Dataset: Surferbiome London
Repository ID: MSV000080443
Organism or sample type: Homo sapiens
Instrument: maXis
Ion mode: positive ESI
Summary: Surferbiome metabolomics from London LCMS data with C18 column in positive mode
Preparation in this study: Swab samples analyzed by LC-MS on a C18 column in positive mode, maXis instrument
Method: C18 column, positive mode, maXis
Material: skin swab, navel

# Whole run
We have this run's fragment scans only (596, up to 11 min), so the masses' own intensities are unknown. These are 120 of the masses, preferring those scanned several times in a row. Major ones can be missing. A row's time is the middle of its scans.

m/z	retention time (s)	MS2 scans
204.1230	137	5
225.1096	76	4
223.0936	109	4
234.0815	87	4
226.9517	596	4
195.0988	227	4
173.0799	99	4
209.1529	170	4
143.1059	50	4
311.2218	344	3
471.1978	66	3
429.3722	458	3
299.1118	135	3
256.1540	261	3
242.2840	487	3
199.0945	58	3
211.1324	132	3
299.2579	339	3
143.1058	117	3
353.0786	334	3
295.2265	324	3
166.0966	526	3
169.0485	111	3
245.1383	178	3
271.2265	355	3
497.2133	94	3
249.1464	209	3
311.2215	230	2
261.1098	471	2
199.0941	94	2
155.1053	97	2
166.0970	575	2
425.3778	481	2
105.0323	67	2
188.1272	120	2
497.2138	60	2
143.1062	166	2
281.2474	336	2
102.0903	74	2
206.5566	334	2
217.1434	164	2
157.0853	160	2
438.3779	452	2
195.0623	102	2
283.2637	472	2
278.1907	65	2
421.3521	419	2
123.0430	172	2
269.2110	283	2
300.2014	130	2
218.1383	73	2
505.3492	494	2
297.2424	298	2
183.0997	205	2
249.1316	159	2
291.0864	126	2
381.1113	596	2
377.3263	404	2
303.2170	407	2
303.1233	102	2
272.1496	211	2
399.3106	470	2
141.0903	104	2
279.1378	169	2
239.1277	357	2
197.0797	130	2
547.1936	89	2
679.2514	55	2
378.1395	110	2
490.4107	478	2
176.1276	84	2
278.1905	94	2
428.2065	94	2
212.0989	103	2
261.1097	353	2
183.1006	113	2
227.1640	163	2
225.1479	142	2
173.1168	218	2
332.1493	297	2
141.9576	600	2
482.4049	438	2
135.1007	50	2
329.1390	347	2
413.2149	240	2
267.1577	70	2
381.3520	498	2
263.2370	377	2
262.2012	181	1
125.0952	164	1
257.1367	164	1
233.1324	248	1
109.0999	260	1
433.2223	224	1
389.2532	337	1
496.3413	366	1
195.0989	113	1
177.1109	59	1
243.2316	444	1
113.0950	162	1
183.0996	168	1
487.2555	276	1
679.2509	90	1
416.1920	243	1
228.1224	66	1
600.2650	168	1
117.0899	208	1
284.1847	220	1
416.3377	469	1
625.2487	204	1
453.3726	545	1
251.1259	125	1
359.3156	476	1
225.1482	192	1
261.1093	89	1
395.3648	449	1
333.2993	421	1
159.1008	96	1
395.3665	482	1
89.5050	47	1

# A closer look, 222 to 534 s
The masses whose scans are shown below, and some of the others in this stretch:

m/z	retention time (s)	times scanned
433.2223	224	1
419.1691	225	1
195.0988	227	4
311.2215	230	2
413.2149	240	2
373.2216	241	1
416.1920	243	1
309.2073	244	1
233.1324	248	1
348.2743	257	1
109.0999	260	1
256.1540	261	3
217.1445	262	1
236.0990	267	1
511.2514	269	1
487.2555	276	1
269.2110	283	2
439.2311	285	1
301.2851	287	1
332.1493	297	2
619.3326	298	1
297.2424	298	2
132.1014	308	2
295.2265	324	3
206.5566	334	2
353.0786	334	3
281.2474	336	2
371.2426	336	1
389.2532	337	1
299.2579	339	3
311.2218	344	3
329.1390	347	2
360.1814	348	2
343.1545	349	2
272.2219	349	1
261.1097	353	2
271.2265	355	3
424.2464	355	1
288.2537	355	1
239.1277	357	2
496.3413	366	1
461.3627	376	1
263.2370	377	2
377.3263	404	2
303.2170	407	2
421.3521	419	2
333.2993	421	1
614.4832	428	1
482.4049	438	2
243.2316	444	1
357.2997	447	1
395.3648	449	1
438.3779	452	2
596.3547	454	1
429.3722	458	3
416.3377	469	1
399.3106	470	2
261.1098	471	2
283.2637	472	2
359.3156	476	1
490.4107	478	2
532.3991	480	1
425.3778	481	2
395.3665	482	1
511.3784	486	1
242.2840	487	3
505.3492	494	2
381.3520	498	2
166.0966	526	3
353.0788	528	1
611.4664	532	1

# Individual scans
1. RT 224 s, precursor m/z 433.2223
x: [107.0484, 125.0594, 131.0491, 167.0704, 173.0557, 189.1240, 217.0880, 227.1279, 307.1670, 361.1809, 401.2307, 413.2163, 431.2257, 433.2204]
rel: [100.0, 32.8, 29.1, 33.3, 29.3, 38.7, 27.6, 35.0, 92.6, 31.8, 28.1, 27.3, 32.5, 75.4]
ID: Tentative composition C24H33O7+.

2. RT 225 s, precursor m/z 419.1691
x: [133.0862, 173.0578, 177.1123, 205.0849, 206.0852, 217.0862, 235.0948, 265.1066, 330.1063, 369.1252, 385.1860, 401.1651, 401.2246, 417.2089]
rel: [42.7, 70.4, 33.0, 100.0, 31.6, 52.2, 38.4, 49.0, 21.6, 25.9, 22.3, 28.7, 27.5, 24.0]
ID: [M+H]+ of C22H26O8; best candidate, uncertain: syringaresinol, COc1cc(C2OCC3C(c4cc(OC)c(O)c(OC)c4)OCC23)cc(OC)c1O. Much of the strong signal is not assigned to this ion.

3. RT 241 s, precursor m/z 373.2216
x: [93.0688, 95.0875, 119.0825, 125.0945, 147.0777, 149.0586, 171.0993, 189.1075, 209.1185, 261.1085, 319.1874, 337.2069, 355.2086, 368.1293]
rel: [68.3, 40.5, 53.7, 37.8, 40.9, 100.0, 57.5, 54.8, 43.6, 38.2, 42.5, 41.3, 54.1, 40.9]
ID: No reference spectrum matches. No confident formula. Losses from the precursor: H2O to 355.2086, 3 H2O to 319.1874. Small ions: 93.0688 C7H9+.

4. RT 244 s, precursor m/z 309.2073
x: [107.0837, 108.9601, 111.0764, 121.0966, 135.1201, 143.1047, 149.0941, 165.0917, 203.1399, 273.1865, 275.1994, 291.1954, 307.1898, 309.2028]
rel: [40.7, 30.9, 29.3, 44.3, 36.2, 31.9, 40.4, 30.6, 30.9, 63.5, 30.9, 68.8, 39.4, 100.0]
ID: Tentative composition C18H29O4+. Much of the strong signal is not assigned to this ion.

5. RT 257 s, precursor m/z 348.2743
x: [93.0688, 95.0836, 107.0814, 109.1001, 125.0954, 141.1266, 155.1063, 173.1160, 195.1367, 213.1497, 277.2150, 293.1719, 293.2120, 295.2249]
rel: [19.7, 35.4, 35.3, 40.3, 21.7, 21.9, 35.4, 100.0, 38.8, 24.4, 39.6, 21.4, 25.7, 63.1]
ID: Ion formula C18H38NO5+; adduct and structure open. Much of the strong signal is not assigned to this ion.

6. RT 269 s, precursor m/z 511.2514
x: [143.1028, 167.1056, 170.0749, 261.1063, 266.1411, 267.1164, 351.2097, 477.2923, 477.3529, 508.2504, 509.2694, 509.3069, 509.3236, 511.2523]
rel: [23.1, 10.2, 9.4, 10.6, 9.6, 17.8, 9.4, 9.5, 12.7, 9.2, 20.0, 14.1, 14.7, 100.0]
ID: Tentative composition C24H40NaO10+. Another ion of the same compound would help confirm this.

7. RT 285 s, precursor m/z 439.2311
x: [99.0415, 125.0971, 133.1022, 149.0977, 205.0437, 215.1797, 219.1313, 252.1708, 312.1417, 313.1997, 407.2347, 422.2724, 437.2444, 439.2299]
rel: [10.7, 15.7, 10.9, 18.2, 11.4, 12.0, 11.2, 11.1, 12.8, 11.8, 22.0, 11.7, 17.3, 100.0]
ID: Tentative composition C21H36NaO8+. Another ion of the same compound would help confirm this.

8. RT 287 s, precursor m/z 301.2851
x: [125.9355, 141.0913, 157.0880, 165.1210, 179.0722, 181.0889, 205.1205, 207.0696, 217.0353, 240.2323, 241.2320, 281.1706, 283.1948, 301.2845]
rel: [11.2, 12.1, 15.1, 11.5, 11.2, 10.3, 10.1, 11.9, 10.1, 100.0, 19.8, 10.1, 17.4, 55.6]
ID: Tentative composition C17H37N2O2+.

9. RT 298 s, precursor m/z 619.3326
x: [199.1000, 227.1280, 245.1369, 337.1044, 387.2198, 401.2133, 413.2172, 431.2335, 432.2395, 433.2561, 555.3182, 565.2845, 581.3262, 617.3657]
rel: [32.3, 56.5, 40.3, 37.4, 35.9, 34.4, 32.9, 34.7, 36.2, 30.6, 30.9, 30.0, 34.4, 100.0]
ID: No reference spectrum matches. No confident formula.

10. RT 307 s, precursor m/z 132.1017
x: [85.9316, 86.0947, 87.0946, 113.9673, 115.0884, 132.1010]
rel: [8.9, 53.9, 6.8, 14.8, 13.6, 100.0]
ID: Ion formula C6H14NO2+; adduct and structure open.

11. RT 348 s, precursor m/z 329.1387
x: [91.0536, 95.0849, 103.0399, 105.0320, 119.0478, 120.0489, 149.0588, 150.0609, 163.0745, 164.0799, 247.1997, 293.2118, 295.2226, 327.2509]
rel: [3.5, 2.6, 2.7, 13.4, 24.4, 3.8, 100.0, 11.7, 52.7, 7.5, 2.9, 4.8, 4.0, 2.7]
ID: [M+H]+ of C19H20O5; best candidate, uncertain: 2-(2-benzoyloxyethoxy)ethyl 4-methylbenzoate, Cc1ccc(C(=O)OCCOCCOC(=O)c2ccccc2)cc1. Likely class: Benzene and substituted derivatives.
Structure candidates for C19H20O5 [M+H]+, most likely first:
  2-(2-benzoyloxyethoxy)ethyl 4-methylbenzoate, Cc1ccc(C(=O)OCCOCCOC(=O)c2ccccc2)cc1, p=0.59
  other, p=0.41
Peaks:
  163.0745 C10H11O2+ (loss of C9H10O3)
  149.0588 C9H9O2+ (loss of C10H12O3)
  119.0478 C8H7O+

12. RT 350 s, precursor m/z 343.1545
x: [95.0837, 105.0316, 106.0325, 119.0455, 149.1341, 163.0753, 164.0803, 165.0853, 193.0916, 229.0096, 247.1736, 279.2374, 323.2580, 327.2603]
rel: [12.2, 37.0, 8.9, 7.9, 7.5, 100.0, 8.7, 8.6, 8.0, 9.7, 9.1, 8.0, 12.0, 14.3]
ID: Likely Di(propylene glycol) dibenzoate, CC(COCC(C)OC(=O)c1ccccc1)OC(=O)c1ccccc1 or a close isomer (C20H22O5, [M+H]+).
Structure candidates for C20H22O5 [M+H]+, most likely first:
  Di(propylene glycol) dibenzoate, CC(COCC(C)OC(=O)c1ccccc1)OC(=O)c1ccccc1, p=0.43
  3-(3-benzoyloxypropoxy)propyl benzoate, O=C(OCCCOCCCOC(=O)c1ccccc1)c1ccccc1, p=0.07
  2-(2-benzoyloxypropoxy)propyl benzoate, CC(COC(=O)c1ccccc1)OCC(C)OC(=O)c1ccccc1, p=0.06
  other, p=0.44
Peaks:
  163.0753 C10H11O2+ (loss of C10H12O3)

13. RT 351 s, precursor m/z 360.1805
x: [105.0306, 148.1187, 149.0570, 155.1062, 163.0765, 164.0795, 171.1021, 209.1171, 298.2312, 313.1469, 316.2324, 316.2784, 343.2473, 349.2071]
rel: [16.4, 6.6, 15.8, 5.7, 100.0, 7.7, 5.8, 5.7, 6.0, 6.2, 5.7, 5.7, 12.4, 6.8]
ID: Tentative composition C20H26NO5+.

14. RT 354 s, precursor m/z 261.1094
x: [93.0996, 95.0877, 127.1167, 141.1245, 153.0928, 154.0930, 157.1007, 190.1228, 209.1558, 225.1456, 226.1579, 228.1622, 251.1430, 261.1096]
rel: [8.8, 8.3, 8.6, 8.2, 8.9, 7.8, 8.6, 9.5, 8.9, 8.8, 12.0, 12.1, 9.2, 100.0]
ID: Tentative composition C13H18NaO4+. Another ion of the same compound would help confirm this.

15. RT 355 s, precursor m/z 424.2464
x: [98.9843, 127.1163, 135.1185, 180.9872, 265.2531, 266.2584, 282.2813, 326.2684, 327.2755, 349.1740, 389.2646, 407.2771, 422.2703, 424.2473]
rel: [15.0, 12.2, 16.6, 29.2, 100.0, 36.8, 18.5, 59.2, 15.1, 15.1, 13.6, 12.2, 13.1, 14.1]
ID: Likely formula C19H38NO7P ([M+H]+, ion C19H39NO7P+).
Structure candidates for C19H38NO7P [M+H]+, most likely first:
  2-(hexadecanoylamino)-3-phosphonooxypropanoic acid, CCCCCCCCCCCCCCCC(=O)NC(COP(=O)(O)O)C(=O)O, p=0.38
  [(2S)-2-(dodecanoylamino)-3-phosphonooxypropyl] butanoate, CCCCCCCCCCCC(=O)NC(COC(=O)CCC)COP(=O)(O)O, p=0.05
  CCCCCCCC(=O)C(CCCCCC)C(=O)NC(CO)COP(=O)(O)O (in silico), p=0.03
  other, p=0.54
Peaks:
  424.2473 C19H39NO7P+ precursor
  349.1740 C16H30O6P+ (loss of C3H9NO)
  326.2684 C19H36NO3+ (loss of H3PO4)
  265.2531 C18H33O+ (loss of CH6NO6P)
  98.9843 H4O4P+

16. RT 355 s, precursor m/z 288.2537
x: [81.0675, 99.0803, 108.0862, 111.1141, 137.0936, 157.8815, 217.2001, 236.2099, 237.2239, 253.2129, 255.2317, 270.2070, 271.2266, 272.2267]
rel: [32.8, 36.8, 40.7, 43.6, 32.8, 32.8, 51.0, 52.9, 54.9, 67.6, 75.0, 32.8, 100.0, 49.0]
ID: Ion formula C16H34NO3+; adduct and structure open. Much of the strong signal is not assigned to this ion.

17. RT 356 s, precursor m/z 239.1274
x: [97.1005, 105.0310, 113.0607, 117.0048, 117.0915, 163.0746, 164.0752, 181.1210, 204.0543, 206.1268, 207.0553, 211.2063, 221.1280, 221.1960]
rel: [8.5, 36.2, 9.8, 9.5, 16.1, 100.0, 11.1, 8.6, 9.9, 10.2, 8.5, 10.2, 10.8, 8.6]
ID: Likely formula C13H18O4 ([M+H]+, ion C13H19O4+). Likely class: Benzene and substituted derivatives.
Structure candidates for C13H18O4 [M+H]+, most likely first:
  1-(2-hydroxypropoxy)propan-2-yl benzoate, CC(O)COCC(C)OC(=O)c1ccccc1, p=0.37
  1-(1-hydroxypropan-2-yloxy)propan-2-yl benzoate, CC(CO)OCC(C)OC(=O)c1ccccc1, p=0.08
  other, p=0.55
Peaks:
  181.1210 C11H17O2+ (loss of C2H2O2)
  163.0746 C10H11O2+ (loss of C3H8O2)
  117.0915 C6H13O2+ (loss of C7H6O2)
  97.1005 C7H13+ (loss of C6H6O4)

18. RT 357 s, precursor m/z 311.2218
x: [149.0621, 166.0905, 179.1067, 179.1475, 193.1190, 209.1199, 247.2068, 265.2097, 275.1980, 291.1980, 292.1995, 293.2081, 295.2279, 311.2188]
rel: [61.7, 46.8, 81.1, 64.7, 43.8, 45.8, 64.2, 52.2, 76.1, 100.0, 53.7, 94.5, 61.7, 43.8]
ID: Tentative composition C18H31O4+. Much of the strong signal is not assigned to this ion.

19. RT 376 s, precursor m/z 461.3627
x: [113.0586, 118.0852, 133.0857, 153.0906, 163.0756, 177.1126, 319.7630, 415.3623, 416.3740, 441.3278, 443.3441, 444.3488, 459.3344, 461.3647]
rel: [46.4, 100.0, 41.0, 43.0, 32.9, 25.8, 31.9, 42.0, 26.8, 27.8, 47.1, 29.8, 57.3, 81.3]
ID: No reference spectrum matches. No confident formula. Small ions: 133.0857 C6H13O3+, 118.0852 C5H12NO2+. Possible markers: 133.0857 (polyethylene glycol unit).

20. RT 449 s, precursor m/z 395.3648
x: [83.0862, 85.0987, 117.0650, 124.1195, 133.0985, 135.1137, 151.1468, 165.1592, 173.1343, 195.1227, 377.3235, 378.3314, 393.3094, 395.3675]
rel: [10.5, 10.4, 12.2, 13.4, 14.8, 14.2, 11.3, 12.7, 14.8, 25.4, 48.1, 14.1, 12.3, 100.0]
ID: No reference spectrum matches. No confident formula. Small ions: 151.1468 C11H19+, 117.0650 C4H9N2O2+.

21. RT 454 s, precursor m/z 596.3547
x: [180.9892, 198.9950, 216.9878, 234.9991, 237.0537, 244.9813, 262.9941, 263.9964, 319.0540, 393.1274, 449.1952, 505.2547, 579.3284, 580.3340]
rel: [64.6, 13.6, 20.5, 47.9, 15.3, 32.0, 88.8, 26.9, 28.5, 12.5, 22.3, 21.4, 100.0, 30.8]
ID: Tentative composition C28H55NO10P+.
Peaks:
  579.3284 C28H52O10P+ (loss of NH3)
  262.9941 C8H8O8P+
  237.0537 C15H9O3+
  234.9991 C7H8O7P+
  216.9878 C7H6O6P+
  180.9892 C4H6O6P+

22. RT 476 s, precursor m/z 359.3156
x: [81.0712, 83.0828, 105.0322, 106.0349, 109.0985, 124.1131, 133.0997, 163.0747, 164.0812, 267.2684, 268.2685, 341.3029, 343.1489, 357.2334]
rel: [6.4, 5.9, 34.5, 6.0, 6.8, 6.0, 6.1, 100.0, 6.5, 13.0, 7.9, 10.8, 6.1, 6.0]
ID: Ion formula C21H43O4+; adduct and structure open.

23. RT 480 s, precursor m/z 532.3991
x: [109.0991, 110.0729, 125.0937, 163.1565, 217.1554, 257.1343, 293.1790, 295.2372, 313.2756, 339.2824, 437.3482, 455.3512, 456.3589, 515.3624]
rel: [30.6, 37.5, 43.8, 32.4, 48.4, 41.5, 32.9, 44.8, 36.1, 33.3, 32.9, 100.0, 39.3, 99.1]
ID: Tentative composition C32H54NO5+.

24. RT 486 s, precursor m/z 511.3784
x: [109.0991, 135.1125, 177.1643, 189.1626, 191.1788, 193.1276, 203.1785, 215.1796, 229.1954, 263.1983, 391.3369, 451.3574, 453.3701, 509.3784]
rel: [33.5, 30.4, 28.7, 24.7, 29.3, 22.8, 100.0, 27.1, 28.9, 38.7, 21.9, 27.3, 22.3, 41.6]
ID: Ion formula C33H51O4+; adduct and structure open.

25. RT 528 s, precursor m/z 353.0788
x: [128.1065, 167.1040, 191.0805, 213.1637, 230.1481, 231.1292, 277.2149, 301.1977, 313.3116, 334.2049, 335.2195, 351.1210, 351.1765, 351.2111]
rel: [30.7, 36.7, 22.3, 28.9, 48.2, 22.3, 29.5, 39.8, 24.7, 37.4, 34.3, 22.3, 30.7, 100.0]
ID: Tentative composition C18H18KO5+. Another ion of the same compound would help confirm this. Much of the strong signal is not assigned to this ion.

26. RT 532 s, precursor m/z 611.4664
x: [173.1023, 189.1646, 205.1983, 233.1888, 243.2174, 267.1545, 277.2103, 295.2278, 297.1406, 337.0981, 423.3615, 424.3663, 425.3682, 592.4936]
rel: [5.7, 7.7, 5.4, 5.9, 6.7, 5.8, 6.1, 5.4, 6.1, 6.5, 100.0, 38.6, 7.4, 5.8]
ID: Tentative composition C39H63O5+.
Peaks:
  423.3615 C30H47O+ (loss of C9H16O4)
  233.1888 C16H25O+

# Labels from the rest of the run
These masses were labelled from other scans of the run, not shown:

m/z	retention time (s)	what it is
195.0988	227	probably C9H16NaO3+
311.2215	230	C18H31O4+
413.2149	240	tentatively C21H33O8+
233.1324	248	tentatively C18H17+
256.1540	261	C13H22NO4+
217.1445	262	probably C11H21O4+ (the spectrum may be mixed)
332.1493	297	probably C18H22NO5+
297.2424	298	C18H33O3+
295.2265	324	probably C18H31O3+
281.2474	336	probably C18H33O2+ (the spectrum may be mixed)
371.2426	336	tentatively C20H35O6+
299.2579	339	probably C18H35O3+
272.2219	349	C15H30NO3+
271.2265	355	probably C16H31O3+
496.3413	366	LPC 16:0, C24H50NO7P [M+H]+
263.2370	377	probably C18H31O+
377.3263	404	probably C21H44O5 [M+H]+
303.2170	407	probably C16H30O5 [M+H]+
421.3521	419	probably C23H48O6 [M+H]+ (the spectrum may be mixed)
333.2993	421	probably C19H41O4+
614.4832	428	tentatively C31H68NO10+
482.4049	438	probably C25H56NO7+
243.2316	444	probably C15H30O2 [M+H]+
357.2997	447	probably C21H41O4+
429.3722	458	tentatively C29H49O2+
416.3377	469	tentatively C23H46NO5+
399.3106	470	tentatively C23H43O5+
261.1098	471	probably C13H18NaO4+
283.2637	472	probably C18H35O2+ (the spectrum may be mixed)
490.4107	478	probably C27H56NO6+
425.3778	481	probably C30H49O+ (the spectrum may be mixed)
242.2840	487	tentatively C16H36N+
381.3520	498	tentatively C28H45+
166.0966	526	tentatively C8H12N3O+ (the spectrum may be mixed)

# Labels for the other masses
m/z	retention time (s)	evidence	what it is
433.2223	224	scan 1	tentatively C24H33O7+
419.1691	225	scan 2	tentatively syringaresinol, C22H26O8 [M+H]+ (the spectrum may be mixed)
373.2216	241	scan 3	unlabelled
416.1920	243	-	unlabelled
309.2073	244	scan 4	tentatively C18H29O4+ (the spectrum may be mixed)
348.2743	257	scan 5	probably C18H38NO5+ (the spectrum may be mixed)
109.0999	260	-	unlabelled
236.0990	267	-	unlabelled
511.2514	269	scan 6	tentatively C24H40NaO10+
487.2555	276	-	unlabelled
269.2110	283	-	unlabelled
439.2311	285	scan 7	tentatively C21H36NaO8+
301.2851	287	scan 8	tentatively C17H37N2O2+
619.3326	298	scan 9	unlabelled
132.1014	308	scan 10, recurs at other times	probably C6H14NO2+ (perhaps background, or a peak's tail)
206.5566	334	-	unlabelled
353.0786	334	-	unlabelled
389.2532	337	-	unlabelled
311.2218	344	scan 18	tentatively C18H31O4+ (the spectrum may be mixed)
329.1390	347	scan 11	tentatively 2-(2-benzoyloxyethoxy)ethyl 4-methylbenzoate, C19H20O5 [M+H]+, usually a lab contaminant
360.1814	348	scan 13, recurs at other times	tentatively C20H26NO5+ (perhaps background, or a peak's tail)
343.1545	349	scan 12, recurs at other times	likely Di(propylene glycol) dibenzoate or an isomer, C20H22O5 [M+H]+, usually a lab contaminant (perhaps background, or a peak's tail)
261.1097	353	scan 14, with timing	probably [M+Na]+ of the molecule that gives 239.1277 (C13H18O4)
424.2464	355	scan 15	probably C19H38NO7P [M+H]+
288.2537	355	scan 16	probably C16H34NO3+ (the spectrum may be mixed)
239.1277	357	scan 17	probably C13H18O4 [M+H]+
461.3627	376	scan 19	unlabelled
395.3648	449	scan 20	unlabelled
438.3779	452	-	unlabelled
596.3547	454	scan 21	tentatively C28H55NO10P+
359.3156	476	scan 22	probably C21H43O4+
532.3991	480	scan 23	tentatively C32H54NO5+
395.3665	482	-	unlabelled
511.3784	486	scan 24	probably C33H51O4+
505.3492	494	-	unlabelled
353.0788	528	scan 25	tentatively C18H18KO5+ (the spectrum may be mixed)
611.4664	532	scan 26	tentatively C39H63O5+

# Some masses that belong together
- At 357 s, 2 masses probably come from one molecule, C13H18O4: 239.1277 [M+H]+ and 261.1097 [M+Na]+.